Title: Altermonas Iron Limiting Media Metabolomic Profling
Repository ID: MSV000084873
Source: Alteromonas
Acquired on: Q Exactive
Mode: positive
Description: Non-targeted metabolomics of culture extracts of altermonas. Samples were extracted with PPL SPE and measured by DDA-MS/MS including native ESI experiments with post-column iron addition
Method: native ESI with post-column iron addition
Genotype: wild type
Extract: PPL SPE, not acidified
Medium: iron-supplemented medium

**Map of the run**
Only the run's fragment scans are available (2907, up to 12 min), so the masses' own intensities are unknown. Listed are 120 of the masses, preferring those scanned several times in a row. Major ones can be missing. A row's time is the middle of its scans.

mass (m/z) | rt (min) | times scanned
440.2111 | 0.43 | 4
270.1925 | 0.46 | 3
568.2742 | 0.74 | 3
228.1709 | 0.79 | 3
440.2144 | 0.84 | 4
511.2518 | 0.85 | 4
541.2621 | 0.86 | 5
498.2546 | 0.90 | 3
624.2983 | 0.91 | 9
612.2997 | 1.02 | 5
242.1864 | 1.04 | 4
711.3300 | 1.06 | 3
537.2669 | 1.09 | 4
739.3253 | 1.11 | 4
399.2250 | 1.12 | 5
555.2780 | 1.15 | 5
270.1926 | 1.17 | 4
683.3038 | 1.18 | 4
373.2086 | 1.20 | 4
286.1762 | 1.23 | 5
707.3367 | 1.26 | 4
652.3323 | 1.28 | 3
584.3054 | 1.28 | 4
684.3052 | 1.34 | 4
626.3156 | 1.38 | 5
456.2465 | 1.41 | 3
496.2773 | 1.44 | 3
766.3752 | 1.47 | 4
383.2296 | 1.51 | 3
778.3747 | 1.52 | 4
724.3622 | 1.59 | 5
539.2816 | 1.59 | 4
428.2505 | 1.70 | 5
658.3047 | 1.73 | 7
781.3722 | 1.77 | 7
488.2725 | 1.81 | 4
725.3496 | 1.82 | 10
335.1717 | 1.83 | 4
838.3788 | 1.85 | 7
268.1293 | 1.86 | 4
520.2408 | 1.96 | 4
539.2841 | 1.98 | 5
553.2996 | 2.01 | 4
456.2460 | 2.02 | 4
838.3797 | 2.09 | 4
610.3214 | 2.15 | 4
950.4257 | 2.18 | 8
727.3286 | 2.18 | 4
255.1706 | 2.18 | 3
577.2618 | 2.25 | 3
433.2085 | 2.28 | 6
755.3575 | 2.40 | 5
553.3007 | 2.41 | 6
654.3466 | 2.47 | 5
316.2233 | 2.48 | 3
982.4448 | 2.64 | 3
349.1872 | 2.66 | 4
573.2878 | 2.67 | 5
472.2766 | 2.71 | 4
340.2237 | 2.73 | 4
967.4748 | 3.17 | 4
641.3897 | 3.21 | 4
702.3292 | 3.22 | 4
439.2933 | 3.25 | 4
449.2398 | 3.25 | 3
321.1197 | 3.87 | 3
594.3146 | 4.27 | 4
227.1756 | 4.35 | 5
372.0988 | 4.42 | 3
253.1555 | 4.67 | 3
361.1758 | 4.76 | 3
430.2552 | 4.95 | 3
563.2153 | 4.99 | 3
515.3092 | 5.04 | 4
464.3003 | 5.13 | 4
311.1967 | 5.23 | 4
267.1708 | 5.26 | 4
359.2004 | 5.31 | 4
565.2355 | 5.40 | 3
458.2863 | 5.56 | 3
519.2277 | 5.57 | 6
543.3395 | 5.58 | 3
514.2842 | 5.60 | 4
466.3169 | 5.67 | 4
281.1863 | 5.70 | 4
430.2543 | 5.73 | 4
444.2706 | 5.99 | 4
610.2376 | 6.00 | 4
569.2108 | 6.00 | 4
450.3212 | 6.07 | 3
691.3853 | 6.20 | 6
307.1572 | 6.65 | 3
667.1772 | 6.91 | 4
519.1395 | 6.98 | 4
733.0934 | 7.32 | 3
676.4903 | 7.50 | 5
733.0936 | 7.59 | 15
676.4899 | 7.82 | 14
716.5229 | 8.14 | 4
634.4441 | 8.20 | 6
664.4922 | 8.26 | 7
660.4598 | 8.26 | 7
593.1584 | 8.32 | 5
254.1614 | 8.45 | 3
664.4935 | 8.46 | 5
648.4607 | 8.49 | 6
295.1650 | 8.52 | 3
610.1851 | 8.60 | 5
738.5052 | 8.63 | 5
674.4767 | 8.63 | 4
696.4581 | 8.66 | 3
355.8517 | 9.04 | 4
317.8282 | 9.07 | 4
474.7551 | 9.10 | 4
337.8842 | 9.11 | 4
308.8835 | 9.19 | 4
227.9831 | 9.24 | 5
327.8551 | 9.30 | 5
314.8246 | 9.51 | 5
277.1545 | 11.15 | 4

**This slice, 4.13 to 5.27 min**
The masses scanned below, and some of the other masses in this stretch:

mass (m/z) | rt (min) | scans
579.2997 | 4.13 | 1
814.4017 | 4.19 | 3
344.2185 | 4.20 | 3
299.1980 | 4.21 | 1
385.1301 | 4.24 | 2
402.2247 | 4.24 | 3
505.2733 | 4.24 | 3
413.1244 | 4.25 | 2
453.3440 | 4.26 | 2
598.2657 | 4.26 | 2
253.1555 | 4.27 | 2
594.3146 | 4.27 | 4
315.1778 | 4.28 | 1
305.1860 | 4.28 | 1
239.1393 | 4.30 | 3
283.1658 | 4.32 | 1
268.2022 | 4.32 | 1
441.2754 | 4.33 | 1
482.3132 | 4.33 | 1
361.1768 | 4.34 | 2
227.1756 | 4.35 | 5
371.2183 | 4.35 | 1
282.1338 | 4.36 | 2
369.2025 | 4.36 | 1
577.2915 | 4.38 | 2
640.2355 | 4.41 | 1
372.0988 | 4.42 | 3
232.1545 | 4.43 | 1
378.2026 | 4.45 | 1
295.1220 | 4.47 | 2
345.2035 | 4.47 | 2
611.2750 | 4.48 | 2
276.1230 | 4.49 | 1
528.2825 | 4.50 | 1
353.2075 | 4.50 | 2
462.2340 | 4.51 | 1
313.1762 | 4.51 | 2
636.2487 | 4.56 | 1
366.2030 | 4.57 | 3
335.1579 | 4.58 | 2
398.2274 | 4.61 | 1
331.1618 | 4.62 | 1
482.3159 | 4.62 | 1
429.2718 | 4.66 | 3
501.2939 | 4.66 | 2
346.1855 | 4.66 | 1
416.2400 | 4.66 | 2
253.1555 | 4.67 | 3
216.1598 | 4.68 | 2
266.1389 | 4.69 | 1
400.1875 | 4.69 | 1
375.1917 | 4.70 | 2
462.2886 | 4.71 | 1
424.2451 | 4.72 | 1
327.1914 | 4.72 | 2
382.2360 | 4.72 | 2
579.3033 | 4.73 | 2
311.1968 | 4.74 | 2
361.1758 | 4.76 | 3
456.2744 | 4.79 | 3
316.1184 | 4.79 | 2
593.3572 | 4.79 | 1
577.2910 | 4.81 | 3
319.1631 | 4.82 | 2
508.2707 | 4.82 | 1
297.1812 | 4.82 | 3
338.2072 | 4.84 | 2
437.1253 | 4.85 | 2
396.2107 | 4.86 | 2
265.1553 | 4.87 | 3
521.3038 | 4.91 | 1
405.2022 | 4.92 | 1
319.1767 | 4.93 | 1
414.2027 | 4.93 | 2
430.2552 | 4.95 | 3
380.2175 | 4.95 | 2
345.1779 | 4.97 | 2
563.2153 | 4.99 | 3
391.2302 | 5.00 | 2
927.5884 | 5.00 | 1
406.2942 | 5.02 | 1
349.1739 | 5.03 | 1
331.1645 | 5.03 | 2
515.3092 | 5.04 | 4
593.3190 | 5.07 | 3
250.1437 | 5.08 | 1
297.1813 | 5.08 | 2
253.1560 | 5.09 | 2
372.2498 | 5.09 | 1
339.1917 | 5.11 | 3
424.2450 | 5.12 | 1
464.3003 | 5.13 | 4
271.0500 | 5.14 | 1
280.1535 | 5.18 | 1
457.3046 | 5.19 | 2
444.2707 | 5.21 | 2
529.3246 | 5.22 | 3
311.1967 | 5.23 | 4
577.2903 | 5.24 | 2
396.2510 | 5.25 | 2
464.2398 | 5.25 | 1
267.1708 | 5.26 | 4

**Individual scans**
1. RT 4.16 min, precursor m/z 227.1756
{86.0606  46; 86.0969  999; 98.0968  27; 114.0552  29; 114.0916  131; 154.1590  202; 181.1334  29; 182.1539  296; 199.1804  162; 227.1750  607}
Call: Tentatively Cyclo(L-leucyl-leucyl), CC(C)CC1NC(=O)C(CC(C)C)NC1=O or a related isomer (C12H22N2O2, [M+H]+). Class: Carboxylic acids and derivatives.
Candidates for C12H22N2O2 [M+H]+, with the chance of each:
- Cyclo(L-leucyl-leucyl), CC(C)CC1NC(=O)C(CC(C)C)NC1=O, p=0.49
- Cyclo-(Leu-Ile), CCC(C)C1N=C(O)C(CC(C)C)N=C1O, p=0.04
- none of these, p=0.47
Peak formulas, by exact mass:
- 86.0606: C4H8NO+ loss of C8H15NO
- 86.0969: C5H12N+ loss of C7H11NO2
- 114.0916: C6H12NO+ loss of C6H11NO
- 154.1590: C10H20N+ loss of C2H3NO2
- 182.1539: C11H20NO+ loss of CH3NO
- 199.1804: C11H23N2O+ loss of CO
- 227.1750: precursor

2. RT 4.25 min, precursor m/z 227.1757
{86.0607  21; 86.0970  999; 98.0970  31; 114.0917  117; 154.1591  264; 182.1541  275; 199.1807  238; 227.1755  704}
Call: Tentatively Cyclo(L-leucyl-leucyl), CC(C)CC1NC(=O)C(CC(C)C)NC1=O or a related isomer (C12H22N2O2, [M+H]+).
Candidates for C12H22N2O2 [M+H]+, with the chance of each:
- Cyclo(L-leucyl-leucyl), CC(C)CC1NC(=O)C(CC(C)C)NC1=O, p=0.50
- Cyclo-(Leu-Ile), CCC(C)C1N=C(O)C(CC(C)C)N=C1O, p=0.04
- none of these, p=0.46
Peak formulas, by exact mass:
- 86.0970: C5H12N+ loss of C7H11NO2
- 114.0917: C6H12NO+ loss of C6H11NO
- 154.1591: C10H20N+ loss of C2H3NO2
- 182.1541: C11H20NO+ loss of CH3NO
- 199.1807: C11H23N2O+ loss of CO
- 227.1755: precursor

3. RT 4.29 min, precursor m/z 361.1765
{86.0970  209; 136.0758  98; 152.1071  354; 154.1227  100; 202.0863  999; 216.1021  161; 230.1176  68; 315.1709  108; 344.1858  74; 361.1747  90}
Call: C19H25N2O5+; most likely C19H24N2O5 as [M+H]+. No structure assigned.
Peak formulas, by exact mass:
- 86.0970: C5H12N+
- 136.0758: C8H10NO+
- 152.1071: C9H14NO+
- 154.1227: C9H16NO+
- 202.0863: C12H12NO2+ loss of C7H13NO3
- 216.1021: C13H14NO2+ loss of C6H11NO3
- 230.1176: C14H16NO2+ loss of C5H9NO3
- 315.1709: C18H23N2O3+ loss of CH2O2
- 361.1747: precursor

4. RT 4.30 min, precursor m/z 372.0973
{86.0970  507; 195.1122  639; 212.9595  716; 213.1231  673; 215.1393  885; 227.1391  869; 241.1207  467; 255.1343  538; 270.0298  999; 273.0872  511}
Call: Likely iron adduct ion: FeC14H24N2O6+. This scan alone may not settle the call.

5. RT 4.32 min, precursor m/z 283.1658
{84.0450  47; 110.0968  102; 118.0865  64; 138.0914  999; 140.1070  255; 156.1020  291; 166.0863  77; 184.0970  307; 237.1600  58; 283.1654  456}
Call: C14H23N2O4+; most likely C14H22N2O4 as [M+H]+. No structure assigned. This scan alone may not settle the call.
Peak formulas, by exact mass:
- 84.0450: C4H6NO+ loss of C10H17NO3
- 110.0968: C7H12N+ loss of C7H11NO4
- 118.0865: C5H12NO2+ loss of C9H11NO2
- 138.0914: C8H12NO+ loss of C6H11NO3
- 140.1070: C8H14NO+ loss of C6H9NO3
- 156.1020: C8H14NO2+ loss of C6H9NO2
- 166.0863: C9H12NO2+ loss of C5H11NO2
- 184.0970: C9H14NO3+ loss of C5H9NO
- 237.1600: C13H21N2O2+ loss of CH2O2
- 283.1654: precursor

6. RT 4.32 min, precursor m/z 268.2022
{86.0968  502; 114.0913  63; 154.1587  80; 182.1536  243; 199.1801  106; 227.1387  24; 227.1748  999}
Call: Composition C14H26N3O2+; not identified further. Another ion of the same compound would help confirm this.
Peak formulas, by exact mass:
- 86.0968: C5H12N+ loss of C9H14N2O2
- 114.0913: C6H12NO+ loss of C8H14N2O
- 154.1587: C10H20N+ loss of C4H6N2O2
- 182.1536: C11H20NO+ loss of C3H6N2O
- 199.1801: C11H23N2O+ loss of C3H3NO
- 227.1748: C12H23N2O2+ loss of C2H3N

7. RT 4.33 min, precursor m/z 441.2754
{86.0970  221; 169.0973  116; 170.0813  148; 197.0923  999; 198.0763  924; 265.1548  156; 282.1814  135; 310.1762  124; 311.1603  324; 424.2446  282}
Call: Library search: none. No formula scored well. Small ions: 169.0973 C8H13N2O2+, 86.0970 C5H12N+. Commonly read as 86.0970 (leucine or isoleucine immonium), though other structures fit.

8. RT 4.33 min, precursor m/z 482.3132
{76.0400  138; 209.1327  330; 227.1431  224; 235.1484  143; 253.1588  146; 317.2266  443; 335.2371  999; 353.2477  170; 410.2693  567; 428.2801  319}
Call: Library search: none. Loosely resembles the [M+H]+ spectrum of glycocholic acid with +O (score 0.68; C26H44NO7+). Tentative formulas, best first: C26H44NO7+, score 0.44. Losses from the precursor: 3 H2O to 428.2801. Small ions: 76.0400 C2H6NO2+.

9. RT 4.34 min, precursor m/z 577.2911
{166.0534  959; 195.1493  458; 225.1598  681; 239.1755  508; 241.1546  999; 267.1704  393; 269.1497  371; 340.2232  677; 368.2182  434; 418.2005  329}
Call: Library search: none. Tentative formulas, best first: C33H41N2O7+, score 0.16.

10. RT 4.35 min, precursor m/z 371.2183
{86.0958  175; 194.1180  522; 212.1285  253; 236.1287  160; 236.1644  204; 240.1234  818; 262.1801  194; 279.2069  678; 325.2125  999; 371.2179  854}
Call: C18H31N2O6+; most likely C18H30N2O6 as [M+H]+. No structure assigned. Class: Carboxylic acids and derivatives.
Peak formulas, by exact mass:
- 86.0958: C5H12N+
- 194.1180: C11H16NO2+ loss of C7H15NO4
- 212.1285: C11H18NO3+ loss of C7H13NO3
- 236.1287: C13H18NO3+ loss of C5H13NO3
- 236.1644: C14H22NO2+ loss of C4H9NO4
- 240.1234: C12H18NO4+ loss of C6H13NO2
- 262.1801: C16H24NO2+ loss of C2H7NO4
- 279.2069: C16H27N2O2+ loss of C2H4O4
- 325.2125: C17H29N2O4+ loss of CH2O2
- 371.2179: precursor

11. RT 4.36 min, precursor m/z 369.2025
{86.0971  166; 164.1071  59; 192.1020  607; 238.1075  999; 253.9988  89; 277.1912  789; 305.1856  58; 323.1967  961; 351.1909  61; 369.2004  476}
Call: C18H29N2O6+; most likely C18H28N2O6 as [M+H]+. No structure assigned. Class: Carboxylic acids and derivatives.
Peak formulas, by exact mass:
- 86.0971: C5H12N+
- 164.1071: C10H14NO+
- 192.1020: C11H14NO2+ loss of C7H15NO4
- 238.1075: C12H16NO4+ loss of C6H13NO2
- 277.1912: C16H25N2O2+ loss of C2H4O4
- 305.1856: C17H25N2O3+ loss of CH2O2 + H2O
- 323.1967: C17H27N2O4+ loss of CH2O2
- 351.1909: C18H27N2O5+ loss of H2O
- 369.2004: precursor

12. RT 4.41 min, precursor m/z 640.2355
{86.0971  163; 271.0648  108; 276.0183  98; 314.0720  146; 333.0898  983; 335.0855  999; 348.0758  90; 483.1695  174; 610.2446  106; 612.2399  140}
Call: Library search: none. No formula scored well. Losses from the precursor: CO to 612.2399. Small ions: 86.0971 C5H12N+. Commonly read as 86.0971 (leucine or isoleucine immonium), though other structures fit.

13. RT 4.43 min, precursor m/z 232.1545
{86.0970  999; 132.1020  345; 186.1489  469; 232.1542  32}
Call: Composition C11H22NO4+; not identified further. Class: Carboxylic acids and derivatives.
Peak formulas, by exact mass:
- 86.0970: C5H12N+ loss of C6H10O4
- 132.1020: C6H14NO2+ loss of C5H8O2
- 186.1489: C10H20NO2+ loss of CH2O2
- 232.1542: precursor

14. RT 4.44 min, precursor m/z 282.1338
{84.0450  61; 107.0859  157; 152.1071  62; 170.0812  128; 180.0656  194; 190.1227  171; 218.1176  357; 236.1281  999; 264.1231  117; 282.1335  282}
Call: C14H20NO5+; most likely C14H19NO5 as [M+H]+. No structure assigned.
Peak formulas, by exact mass:
- 84.0450: C4H6NO+ loss of C10H14O4
- 107.0859: C8H11+ loss of C6H9NO5
- 152.1071: C9H14NO+ loss of C5H6O4
- 170.0812: C8H12NO3+ loss of C6H8O2
- 180.0656: C9H10NO3+ loss of C5H10O2
- 190.1227: C12H16NO+ loss of C2H4O4
- 218.1176: C13H16NO2+ loss of CH2O2 + H2O
- 236.1281: C13H18NO3+ loss of CH2O2
- 264.1231: C14H18NO4+ loss of H2O
- 282.1335: precursor

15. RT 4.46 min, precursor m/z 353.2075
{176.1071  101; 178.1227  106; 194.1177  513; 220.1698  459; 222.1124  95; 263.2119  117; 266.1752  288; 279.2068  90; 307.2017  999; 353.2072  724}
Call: C18H29N2O5+; most likely C18H28N2O5 as [M+H]+. No structure assigned. Class: Carboxylic acids and derivatives.
Peak formulas, by exact mass:
- 176.1071: C11H14NO+ loss of C7H15NO4
- 178.1227: C11H16NO+ loss of C7H13NO4
- 194.1177: C11H16NO2+ loss of C7H13NO3
- 220.1698: C14H22NO+ loss of C4H7NO4
- 222.1124: C12H16NO3+ loss of C6H13NO2
- 263.2119: C16H27N2O+ loss of C2H2O4
- 266.1752: C15H24NO3+ loss of C3H5NO2
- 279.2068: C16H27N2O2+ loss of C2H2O3
- 307.2017: C17H27N2O3+ loss of CH2O2
- 353.2072: precursor

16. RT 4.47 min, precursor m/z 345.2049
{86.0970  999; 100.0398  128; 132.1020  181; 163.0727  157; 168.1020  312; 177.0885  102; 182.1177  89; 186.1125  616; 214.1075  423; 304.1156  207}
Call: C16H29N2O6+; most likely C16H28N2O6 as [M+H]+. No structure assigned.
Peak formulas, by exact mass:
- 86.0970: C5H12N+
- 100.0398: C4H6NO2+
- 132.1020: C6H14NO2+
- 168.1020: C9H14NO2+ loss of C7H15NO4
- 182.1177: C10H16NO2+ loss of C6H13NO4
- 186.1125: C9H16NO3+ loss of C7H13NO3
- 214.1075: C10H16NO4+ loss of C6H13NO2

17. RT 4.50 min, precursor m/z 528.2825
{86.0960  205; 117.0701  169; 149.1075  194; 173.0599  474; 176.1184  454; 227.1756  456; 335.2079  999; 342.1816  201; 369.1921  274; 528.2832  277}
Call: C27H38N5O6+; most likely C27H37N5O6 as [M+H]+. No structure assigned.
Peak formulas, by exact mass:
- 86.0960: C5H12N+
- 117.0701: C9H9+
- 149.1075: C9H13N2+
- 173.0599: C11H9O2+
- 176.1184: C10H14N3+
- 227.1756: C12H23N2O2+
- 335.2079: C17H27N4O3+ loss of C10H11NO3
- 342.1816: C19H24N3O3+ loss of C8H14N2O3
- 369.1921: C20H25N4O3+ loss of C7H13NO3
- 528.2832: precursor

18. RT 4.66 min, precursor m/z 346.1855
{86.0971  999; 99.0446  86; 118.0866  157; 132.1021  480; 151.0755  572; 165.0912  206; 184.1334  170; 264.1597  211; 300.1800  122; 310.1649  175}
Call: C16H28NO7+; most likely C16H27NO7 as [M+H]+. No structure assigned. Class: Carboxylic acids and derivatives.
Peak formulas, by exact mass:
- 86.0971: C5H12N+
- 99.0446: C5H7O2+
- 118.0866: C5H12NO2+
- 132.1021: C6H14NO2+
- 151.0755: C9H11O2+ loss of C7H17NO5
- 165.0912: C10H13O2+ loss of C6H15NO5
- 184.1334: C10H18NO2+ loss of C6H10O5
- 264.1597: C15H22NO3+
- 300.1800: C15H26NO5+ loss of CH2O2
- 310.1649: C16H24NO5+ loss of 2 H2O

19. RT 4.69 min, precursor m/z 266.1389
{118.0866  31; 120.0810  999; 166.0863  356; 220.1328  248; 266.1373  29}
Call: Composition C14H20NO4+; not identified further. Class: Carboxylic acids and derivatives.
Peak formulas, by exact mass:
- 120.0810: C8H10N+ loss of C6H10O4
- 166.0863: C9H12NO2+ loss of C5H8O2
- 220.1328: C13H18NO2+ loss of CH2O2
- 266.1373: precursor

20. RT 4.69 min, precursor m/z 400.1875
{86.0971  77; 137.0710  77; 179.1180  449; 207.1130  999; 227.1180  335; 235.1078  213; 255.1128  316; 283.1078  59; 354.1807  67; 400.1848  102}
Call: Ion formula probably C21H26N3O5+.
Peak formulas, by exact mass:
- 86.0971: C5H12N+
- 137.0710: C7H9N2O+
- 179.1180: C10H15N2O+
- 207.1130: C11H15N2O2+ loss of C10H11NO3
- 227.1180: C14H15N2O+ loss of C7H11NO4
- 235.1078: C12H15N2O3+ loss of C9H11NO2
- 255.1128: C15H15N2O2+ loss of C6H11NO3
- 283.1078: C16H15N2O3+ loss of C5H11NO2
- 354.1807: C20H24N3O3+ loss of CH2O2
- 400.1848: precursor

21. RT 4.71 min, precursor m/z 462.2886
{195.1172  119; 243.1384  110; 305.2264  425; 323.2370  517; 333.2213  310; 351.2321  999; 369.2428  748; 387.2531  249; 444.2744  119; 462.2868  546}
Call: C26H40NO6+; most likely C26H39NO6 as [M+H]+. No structure assigned. Class: Steroids and steroid derivatives.
Candidates for C26H39NO6 [M+H]+, with the chance of each:
- CC(CCC(=O)NCC(=O)O)C1CCC2C3C(=O)CC4CC(O)CCC4(C)C3CC(=O)C12C (in silico), p=0.19
- none of these, p=0.81
Peak formulas, by exact mass:
- 195.1172: C15H15+
- 243.1384: C16H19O2+
- 305.2264: C23H29+
- 323.2370: C23H31O+ loss of C3H9NO5
- 333.2213: C24H29O+
- 351.2321: C24H31O2+
- 369.2428: C24H33O3+ loss of C2H7NO3
- 387.2531: C24H35O4+ loss of C2H5NO2
- 444.2744: C26H38NO5+ loss of H2O
- 462.2868: precursor

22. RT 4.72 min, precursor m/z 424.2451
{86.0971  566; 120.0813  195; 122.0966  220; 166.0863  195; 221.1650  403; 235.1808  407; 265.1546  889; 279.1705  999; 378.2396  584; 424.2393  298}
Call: C21H34N3O6+; most likely C21H33N3O6 as [M+H]+. No structure assigned.
Peak formulas, by exact mass:
- 86.0971: C5H12N+
- 120.0813: C8H10N+
- 122.0966: C8H12N+
- 166.0863: C9H12NO2+
- 221.1650: C13H21N2O+
- 235.1808: C14H23N2O+ loss of C7H11NO5
- 265.1546: C14H21N2O3+ loss of C7H13NO3
- 279.1705: C15H23N2O3+ loss of C6H11NO3
- 378.2396: C20H32N3O4+ loss of CH2O2

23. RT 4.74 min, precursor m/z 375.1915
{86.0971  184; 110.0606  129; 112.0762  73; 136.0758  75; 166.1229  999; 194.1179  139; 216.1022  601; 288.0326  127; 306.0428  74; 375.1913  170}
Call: C20H27N2O5+; most likely C20H26N2O5 as [M+H]+. No structure assigned.
Peak formulas, by exact mass:
- 86.0971: C5H12N+
- 110.0606: C6H8NO+
- 112.0762: C6H10NO+
- 136.0758: C8H10NO+
- 166.1229: C10H16NO+
- 194.1179: C11H16NO2+ loss of C9H11NO3
- 216.1022: C13H14NO2+ loss of C7H13NO3
- 375.1913: precursor

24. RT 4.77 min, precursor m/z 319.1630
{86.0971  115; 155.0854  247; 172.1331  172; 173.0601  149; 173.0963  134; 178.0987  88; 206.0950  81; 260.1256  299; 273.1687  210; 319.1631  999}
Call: Composition C15H24N2NaO4+; not identified further. Another ion of the same compound would help confirm this.
Peak formulas, by exact mass:
- 86.0971: C5H12N+
- 155.0854: C12H11+
- 172.1331: C9H18NO2+ loss of C6H6NNaO2
- 173.0601: C11H9O2+
- 173.0963: C12H13O+
- 178.0987: C11H14O2+•
- 260.1256: C13H19NNaO3+ loss of C2H5NO
- 319.1631: precursor

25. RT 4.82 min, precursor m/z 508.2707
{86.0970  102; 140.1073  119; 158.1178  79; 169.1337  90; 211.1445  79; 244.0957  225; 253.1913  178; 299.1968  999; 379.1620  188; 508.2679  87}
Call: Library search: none. No formula scored well. Small ions: 169.1337 C9H17N2O+, 158.1178 C8H16NO2+, 140.1073 C8H14NO+, 86.0970 C5H12N+.

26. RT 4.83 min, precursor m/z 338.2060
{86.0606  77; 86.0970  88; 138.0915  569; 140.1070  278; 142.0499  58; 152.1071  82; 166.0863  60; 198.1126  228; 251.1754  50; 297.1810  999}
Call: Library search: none. Tentative formulas, best first: C17H28N3O4+, score 0.10. Small ions: 152.1071 C9H14NO+, 142.0499 C6H8NO3+, 140.1070 C8H14NO+, 138.0915 C8H12NO+, 86.0970 C5H12N+, 86.0606 C4H8NO+.

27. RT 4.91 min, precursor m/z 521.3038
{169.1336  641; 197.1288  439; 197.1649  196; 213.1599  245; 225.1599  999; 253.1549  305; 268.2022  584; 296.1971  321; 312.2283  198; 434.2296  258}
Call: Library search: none. Tentative formulas, best first: C28H45N2O5S+, score 0.19.

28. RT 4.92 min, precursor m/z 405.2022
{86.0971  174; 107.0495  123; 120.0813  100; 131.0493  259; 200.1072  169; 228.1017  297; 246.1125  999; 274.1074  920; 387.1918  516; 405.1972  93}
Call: Ion formula probably C21H29N2O6+.
Peak formulas, by exact mass:
- 86.0971: C5H12N+
- 107.0495: C7H7O+
- 120.0813: C8H10N+
- 131.0493: C9H7O+
- 200.1072: C13H14NO+
- 228.1017: C14H14NO2+ loss of C7H15NO4
- 246.1125: C14H16NO3+ loss of C7H13NO3
- 274.1074: C15H16NO4+ loss of C6H13NO2
- 387.1918: C21H27N2O5+ loss of H2O

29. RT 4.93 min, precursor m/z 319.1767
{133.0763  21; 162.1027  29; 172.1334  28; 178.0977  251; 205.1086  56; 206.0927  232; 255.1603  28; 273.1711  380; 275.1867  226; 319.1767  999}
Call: C16H23N4O3+; most likely C16H22N4O3 as [M+H]+. No structure assigned. Class: Carboxylic acids and derivatives.
Peak formulas, by exact mass:
- 133.0763: C8H9N2+ loss of C8H14N2O3
- 162.1027: C9H12N3+ loss of C7H11NO3
- 172.1334: C9H18NO2+ loss of C7H5N3O
- 178.0977: C9H12N3O+ loss of C7H11NO2
- 205.1086: C10H13N4O+ loss of C6H10O2
- 206.0927: C10H12N3O2+ loss of C6H11NO
- 255.1603: C15H19N4+ loss of CH2O2 + H2O
- 273.1711: C15H21N4O+ loss of CH2O2
- 275.1867: C15H23N4O+ loss of CO2
- 319.1767: precursor

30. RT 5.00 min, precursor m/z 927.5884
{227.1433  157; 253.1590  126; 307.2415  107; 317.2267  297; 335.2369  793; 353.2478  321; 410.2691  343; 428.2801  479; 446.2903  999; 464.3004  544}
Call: Composition C52H83N2O12+; not identified further. Class: Steroids and steroid derivatives.
Peak formulas, by exact mass:
- 227.1433: C16H19O+
- 253.1590: C18H21O+
- 307.2415: C23H31+
- 317.2267: C24H29+
- 335.2369: C24H31O+
- 353.2478: C24H33O2+
- 410.2691: C26H36NO3+
- 428.2801: C26H38NO4+
- 446.2903: C26H40NO5+
- 464.3004: C26H42NO6+

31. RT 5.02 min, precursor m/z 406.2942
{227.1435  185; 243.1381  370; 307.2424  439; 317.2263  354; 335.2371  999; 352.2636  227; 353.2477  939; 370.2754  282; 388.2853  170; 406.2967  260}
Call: Tentatively CC(CCC(N)=O)C1CCC2C3C(O)CC4CC(O)CCC4(C)C3CC(=O)C12C or a related isomer (C24H39NO4, [M+H]+).
Candidates, with the chance of each:
- CC(CCC(N)=O)C1CCC2C3C(O)CC4CC(O)CCC4(C)C3CC(=O)C12C as [M+H]+, p=0.41
- 3,12-Diketocholanic acid, CC(CCC(=O)O)C1CCC2C3CCC4CC(=O)CCC4(C)C3CC(=O)C12C as [M+NH4]+, p=0.10
- none of these, p=0.49
Peak formulas, by exact mass:
- 307.2424: C23H31+
- 317.2263: C24H29+
- 335.2371: C24H31O+
- 352.2636: C24H34NO+ loss of 3 H2O
- 353.2477: C24H33O2+ loss of 2 H2O + NH3
- 370.2754: C24H36NO2+ loss of 2 H2O
- 388.2853: C24H38NO3+ loss of H2O
- 406.2967: precursor

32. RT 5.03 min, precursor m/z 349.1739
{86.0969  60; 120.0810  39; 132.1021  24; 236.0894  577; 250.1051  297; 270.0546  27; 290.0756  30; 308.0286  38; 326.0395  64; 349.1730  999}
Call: C16H26N2NaO5+; most likely C16H26N2O5 as [M+Na]+. No structure assigned.
Peak formulas, by exact mass:
- 86.0969: C5H12N+
- 120.0810: C8H10N+
- 132.1021: C6H14NO2+
- 236.0894: C10H15NNaO4+ loss of C6H11NO
- 250.1051: C11H17NNaO4+ loss of C5H9NO
- 349.1730: precursor

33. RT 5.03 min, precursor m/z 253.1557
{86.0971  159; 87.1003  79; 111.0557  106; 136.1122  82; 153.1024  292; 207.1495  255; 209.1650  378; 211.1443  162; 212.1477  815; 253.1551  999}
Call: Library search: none. No formula scored well. Losses from the precursor: C2H2O to 211.1443, CO2 to 209.1650, CH2O2 to 207.1495. Small ions: 153.1024 C8H13N2O+, 136.1122 C9H14N+, 111.0557 C5H7N2O+, 86.0971 C5H12N+. Commonly read as 86.0971 (leucine or isoleucine immonium), though other structures fit.

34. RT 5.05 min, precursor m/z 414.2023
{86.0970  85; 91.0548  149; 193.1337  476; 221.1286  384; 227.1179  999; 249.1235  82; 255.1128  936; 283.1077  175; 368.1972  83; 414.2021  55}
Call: C22H28N3O5+; most likely C22H27N3O5 as [M+H]+. No structure assigned.
Peak formulas, by exact mass:
- 86.0970: C5H12N+
- 91.0548: C7H7+
- 193.1337: C11H17N2O+
- 221.1286: C12H17N2O2+ loss of C10H11NO3
- 227.1179: C14H15N2O+ loss of C8H13NO4
- 249.1235: C13H17N2O3+ loss of C9H11NO2
- 255.1128: C15H15N2O2+ loss of C7H13NO3
- 283.1077: C16H15N2O3+ loss of C6H13NO2
- 368.1972: C21H26N3O3+ loss of CH2O2
- 414.2021: precursor

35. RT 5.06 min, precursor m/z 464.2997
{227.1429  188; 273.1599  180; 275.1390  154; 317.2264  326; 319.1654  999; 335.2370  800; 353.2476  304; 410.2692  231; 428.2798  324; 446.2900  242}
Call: Ion formula probably C26H42NO6+.
Peak formulas, by exact mass:
- 227.1429: C16H19O+
- 317.2264: C24H29+
- 335.2370: C24H31O+
- 353.2476: C24H33O2+
- 410.2692: C26H36NO3+ loss of 3 H2O
- 428.2798: C26H38NO4+ loss of 2 H2O
- 446.2900: C26H40NO5+ loss of H2O

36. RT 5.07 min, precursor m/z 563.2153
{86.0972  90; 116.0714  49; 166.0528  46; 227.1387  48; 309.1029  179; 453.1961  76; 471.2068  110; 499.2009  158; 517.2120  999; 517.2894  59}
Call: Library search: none. No formula scored well. Losses from the precursor: CH2O2 + H2O to 499.2009. Small ions: 86.0972 C5H12N+.

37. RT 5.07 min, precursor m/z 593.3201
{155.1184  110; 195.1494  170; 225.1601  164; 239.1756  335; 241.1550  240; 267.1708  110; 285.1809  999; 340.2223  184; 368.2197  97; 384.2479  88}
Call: Ion formula probably C29H45N4O9+. This scan alone may not settle the call.
Peak formulas, by exact mass:
- 155.1184: C8H15N2O+
- 195.1494: C11H19N2O+
- 225.1601: C12H21N2O2+
- 239.1756: C13H23N2O2+
- 241.1550: C12H21N2O3+
- 267.1708: C14H23N2O3+
- 285.1809: C14H25N2O4+
- 340.2223: C17H30N3O4+
- 384.2479: C19H34N3O5+

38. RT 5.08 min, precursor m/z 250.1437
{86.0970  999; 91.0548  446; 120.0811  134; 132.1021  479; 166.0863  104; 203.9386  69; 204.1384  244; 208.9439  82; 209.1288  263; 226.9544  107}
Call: Composition C14H20NO3+; not identified further. Class: Carboxylic acids and derivatives.
Peak formulas, by exact mass:
- 86.0970: C5H12N+ loss of C9H8O3
- 91.0548: C7H7+ loss of C7H13NO3
- 120.0811: C8H10N+ loss of C6H10O3
- 132.1021: C6H14NO2+ loss of C8H6O
- 166.0863: C9H12NO2+ loss of C5H8O
- 204.1384: C13H18NO+ loss of CH2O2

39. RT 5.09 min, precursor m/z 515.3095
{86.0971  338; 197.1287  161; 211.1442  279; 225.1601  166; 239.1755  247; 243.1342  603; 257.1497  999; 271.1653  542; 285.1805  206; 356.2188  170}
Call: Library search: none. No formula scored well. Small ions: 86.0971 C5H12N+. Commonly read as 86.0971 (leucine or isoleucine immonium), though other structures fit.

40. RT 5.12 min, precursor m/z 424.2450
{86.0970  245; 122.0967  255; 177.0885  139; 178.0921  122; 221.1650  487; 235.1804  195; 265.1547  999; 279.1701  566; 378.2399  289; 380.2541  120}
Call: C21H34N3O6+; most likely C21H33N3O6 as [M+H]+. No structure assigned. Class: Carboxylic acids and derivatives.
Peak formulas, by exact mass:
- 86.0970: C5H12N+
- 122.0967: C8H12N+
- 221.1650: C13H21N2O+
- 235.1804: C14H23N2O+ loss of C7H11NO5
- 265.1547: C14H21N2O3+ loss of C7H13NO3
- 279.1701: C15H23N2O3+ loss of C6H11NO3
- 378.2399: C20H32N3O4+ loss of CH2O2
- 380.2541: C20H34N3O4+ loss of CO2

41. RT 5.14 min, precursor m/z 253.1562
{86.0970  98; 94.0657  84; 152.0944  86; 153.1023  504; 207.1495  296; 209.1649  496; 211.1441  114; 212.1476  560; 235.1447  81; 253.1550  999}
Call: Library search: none. No formula scored well. Losses from the precursor: H2O to 235.1447, CH2O2 to 207.1495. Small ions: 153.1023 C8H13N2O+, 94.0657 C6H8N+, 86.0970 C5H12N+. Commonly read as 86.0970 (leucine or isoleucine immonium), though other structures fit.

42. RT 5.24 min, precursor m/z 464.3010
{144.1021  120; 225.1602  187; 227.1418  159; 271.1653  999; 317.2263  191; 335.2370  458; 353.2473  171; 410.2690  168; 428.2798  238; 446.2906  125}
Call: Composition C26H42NO6+; not identified further.
Peak formulas, by exact mass:
- 144.1021: C7H14NO2+
- 317.2263: C24H29+
- 335.2370: C24H31O+
- 353.2473: C24H33O2+
- 410.2690: C26H36NO3+ loss of 3 H2O
- 428.2798: C26H38NO4+ loss of 2 H2O
- 446.2906: C26H40NO5+ loss of H2O

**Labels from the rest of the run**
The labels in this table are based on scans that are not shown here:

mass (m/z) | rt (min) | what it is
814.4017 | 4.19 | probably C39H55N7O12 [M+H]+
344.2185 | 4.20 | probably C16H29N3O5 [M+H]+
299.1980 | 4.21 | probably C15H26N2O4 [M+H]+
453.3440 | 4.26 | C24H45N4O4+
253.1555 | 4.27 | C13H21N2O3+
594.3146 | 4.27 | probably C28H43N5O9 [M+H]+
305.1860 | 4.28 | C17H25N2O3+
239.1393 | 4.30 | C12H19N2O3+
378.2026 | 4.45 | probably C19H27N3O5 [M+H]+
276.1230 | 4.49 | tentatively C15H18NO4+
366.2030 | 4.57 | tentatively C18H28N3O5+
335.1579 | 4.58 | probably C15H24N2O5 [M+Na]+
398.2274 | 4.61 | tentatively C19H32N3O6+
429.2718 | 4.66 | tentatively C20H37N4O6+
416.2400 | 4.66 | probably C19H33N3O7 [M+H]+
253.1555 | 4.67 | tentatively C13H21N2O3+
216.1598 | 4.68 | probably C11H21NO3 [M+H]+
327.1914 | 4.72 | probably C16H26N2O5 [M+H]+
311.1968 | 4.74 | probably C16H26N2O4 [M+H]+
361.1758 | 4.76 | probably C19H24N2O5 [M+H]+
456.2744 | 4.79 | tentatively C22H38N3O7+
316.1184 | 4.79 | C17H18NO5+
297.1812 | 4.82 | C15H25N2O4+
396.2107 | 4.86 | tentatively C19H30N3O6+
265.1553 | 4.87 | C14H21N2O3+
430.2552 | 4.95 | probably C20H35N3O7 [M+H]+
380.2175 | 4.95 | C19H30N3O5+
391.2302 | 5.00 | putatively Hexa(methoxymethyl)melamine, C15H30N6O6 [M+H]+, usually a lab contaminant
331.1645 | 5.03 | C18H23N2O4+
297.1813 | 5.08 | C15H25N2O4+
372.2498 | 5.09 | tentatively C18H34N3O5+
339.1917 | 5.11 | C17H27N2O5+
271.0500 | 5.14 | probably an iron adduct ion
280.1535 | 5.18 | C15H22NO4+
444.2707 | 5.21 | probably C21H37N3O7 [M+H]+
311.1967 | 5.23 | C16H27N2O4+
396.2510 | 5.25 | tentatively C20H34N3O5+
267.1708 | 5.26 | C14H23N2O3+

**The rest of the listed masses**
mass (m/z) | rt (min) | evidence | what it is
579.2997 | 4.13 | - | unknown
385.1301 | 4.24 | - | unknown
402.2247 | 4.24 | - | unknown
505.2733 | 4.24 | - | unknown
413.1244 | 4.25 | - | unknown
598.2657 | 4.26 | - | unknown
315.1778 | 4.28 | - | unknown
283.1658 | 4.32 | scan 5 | probably C14H22N2O4 [M+H]+
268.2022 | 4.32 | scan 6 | probably C14H26N3O2+
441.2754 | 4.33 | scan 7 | unknown
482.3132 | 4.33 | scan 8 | unknown
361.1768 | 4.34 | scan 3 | probably C19H24N2O5 [M+H]+
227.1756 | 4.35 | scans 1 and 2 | tentatively Cyclo(L-leucyl-leucyl) or an isomer, C12H22N2O2 [M+H]+
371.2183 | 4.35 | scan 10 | probably C18H30N2O6 [M+H]+
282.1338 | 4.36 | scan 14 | probably C14H19NO5 [M+H]+
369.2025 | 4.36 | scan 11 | probably C18H28N2O6 [M+H]+
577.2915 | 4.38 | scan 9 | unknown
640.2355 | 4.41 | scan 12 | unknown
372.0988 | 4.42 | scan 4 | probably an iron adduct ion
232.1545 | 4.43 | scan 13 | C11H22NO4+
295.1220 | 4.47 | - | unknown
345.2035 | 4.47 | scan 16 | probably C16H28N2O6 [M+H]+
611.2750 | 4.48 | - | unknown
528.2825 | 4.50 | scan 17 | probably C27H37N5O6 [M+H]+
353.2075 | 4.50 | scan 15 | probably C18H28N2O5 [M+H]+
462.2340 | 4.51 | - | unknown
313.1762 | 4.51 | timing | probably [M+H]+ of the molecule that gives 335.1579 (C15H24N2O5)
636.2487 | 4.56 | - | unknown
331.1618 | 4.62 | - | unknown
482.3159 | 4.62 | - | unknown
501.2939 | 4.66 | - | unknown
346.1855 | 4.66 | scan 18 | probably C16H27NO7 [M+H]+
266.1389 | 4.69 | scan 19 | C14H20NO4+
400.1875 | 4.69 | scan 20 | tentatively C21H26N3O5+
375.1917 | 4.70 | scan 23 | probably C20H26N2O5 [M+H]+
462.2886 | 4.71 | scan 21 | probably C26H39NO6 [M+H]+
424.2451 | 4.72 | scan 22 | probably C21H33N3O6 [M+H]+
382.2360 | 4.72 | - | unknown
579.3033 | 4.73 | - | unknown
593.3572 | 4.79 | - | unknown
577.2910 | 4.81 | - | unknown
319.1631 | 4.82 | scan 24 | probably C15H24N2NaO4+
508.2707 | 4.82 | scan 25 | unknown
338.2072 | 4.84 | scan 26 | unknown
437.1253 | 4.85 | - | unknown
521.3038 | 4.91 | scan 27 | unknown
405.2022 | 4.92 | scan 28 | tentatively C21H29N2O6+
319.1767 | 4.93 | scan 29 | probably C16H22N4O3 [M+H]+
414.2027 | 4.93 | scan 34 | probably C22H27N3O5 [M+H]+
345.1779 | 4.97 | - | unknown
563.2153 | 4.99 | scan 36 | unknown
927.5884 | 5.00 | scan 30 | C52H83N2O12+
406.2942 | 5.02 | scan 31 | tentatively CC(CCC(N)=O)C1CCC2C3C(O)CC4CC(O)CCC4(C)C3CC(=O)C12C or an isomer, C24H39NO4 [M+H]+
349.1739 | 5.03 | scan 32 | probably C16H26N2O5 [M+Na]+
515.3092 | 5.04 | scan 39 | unknown
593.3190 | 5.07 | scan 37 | tentatively C29H45N4O9+
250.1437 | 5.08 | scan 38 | C14H20NO3+
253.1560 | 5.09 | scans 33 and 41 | unknown
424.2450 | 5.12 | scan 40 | probably C21H33N3O6 [M+H]+
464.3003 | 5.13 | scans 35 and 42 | tentatively C26H42NO6+
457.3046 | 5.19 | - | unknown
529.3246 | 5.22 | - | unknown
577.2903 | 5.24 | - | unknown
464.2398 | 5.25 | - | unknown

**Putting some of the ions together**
- At 4.58 min, 2 masses probably come from one molecule, C15H24N2O5: 335.1579 [M+Na]+ and 313.1762 [M+H]+.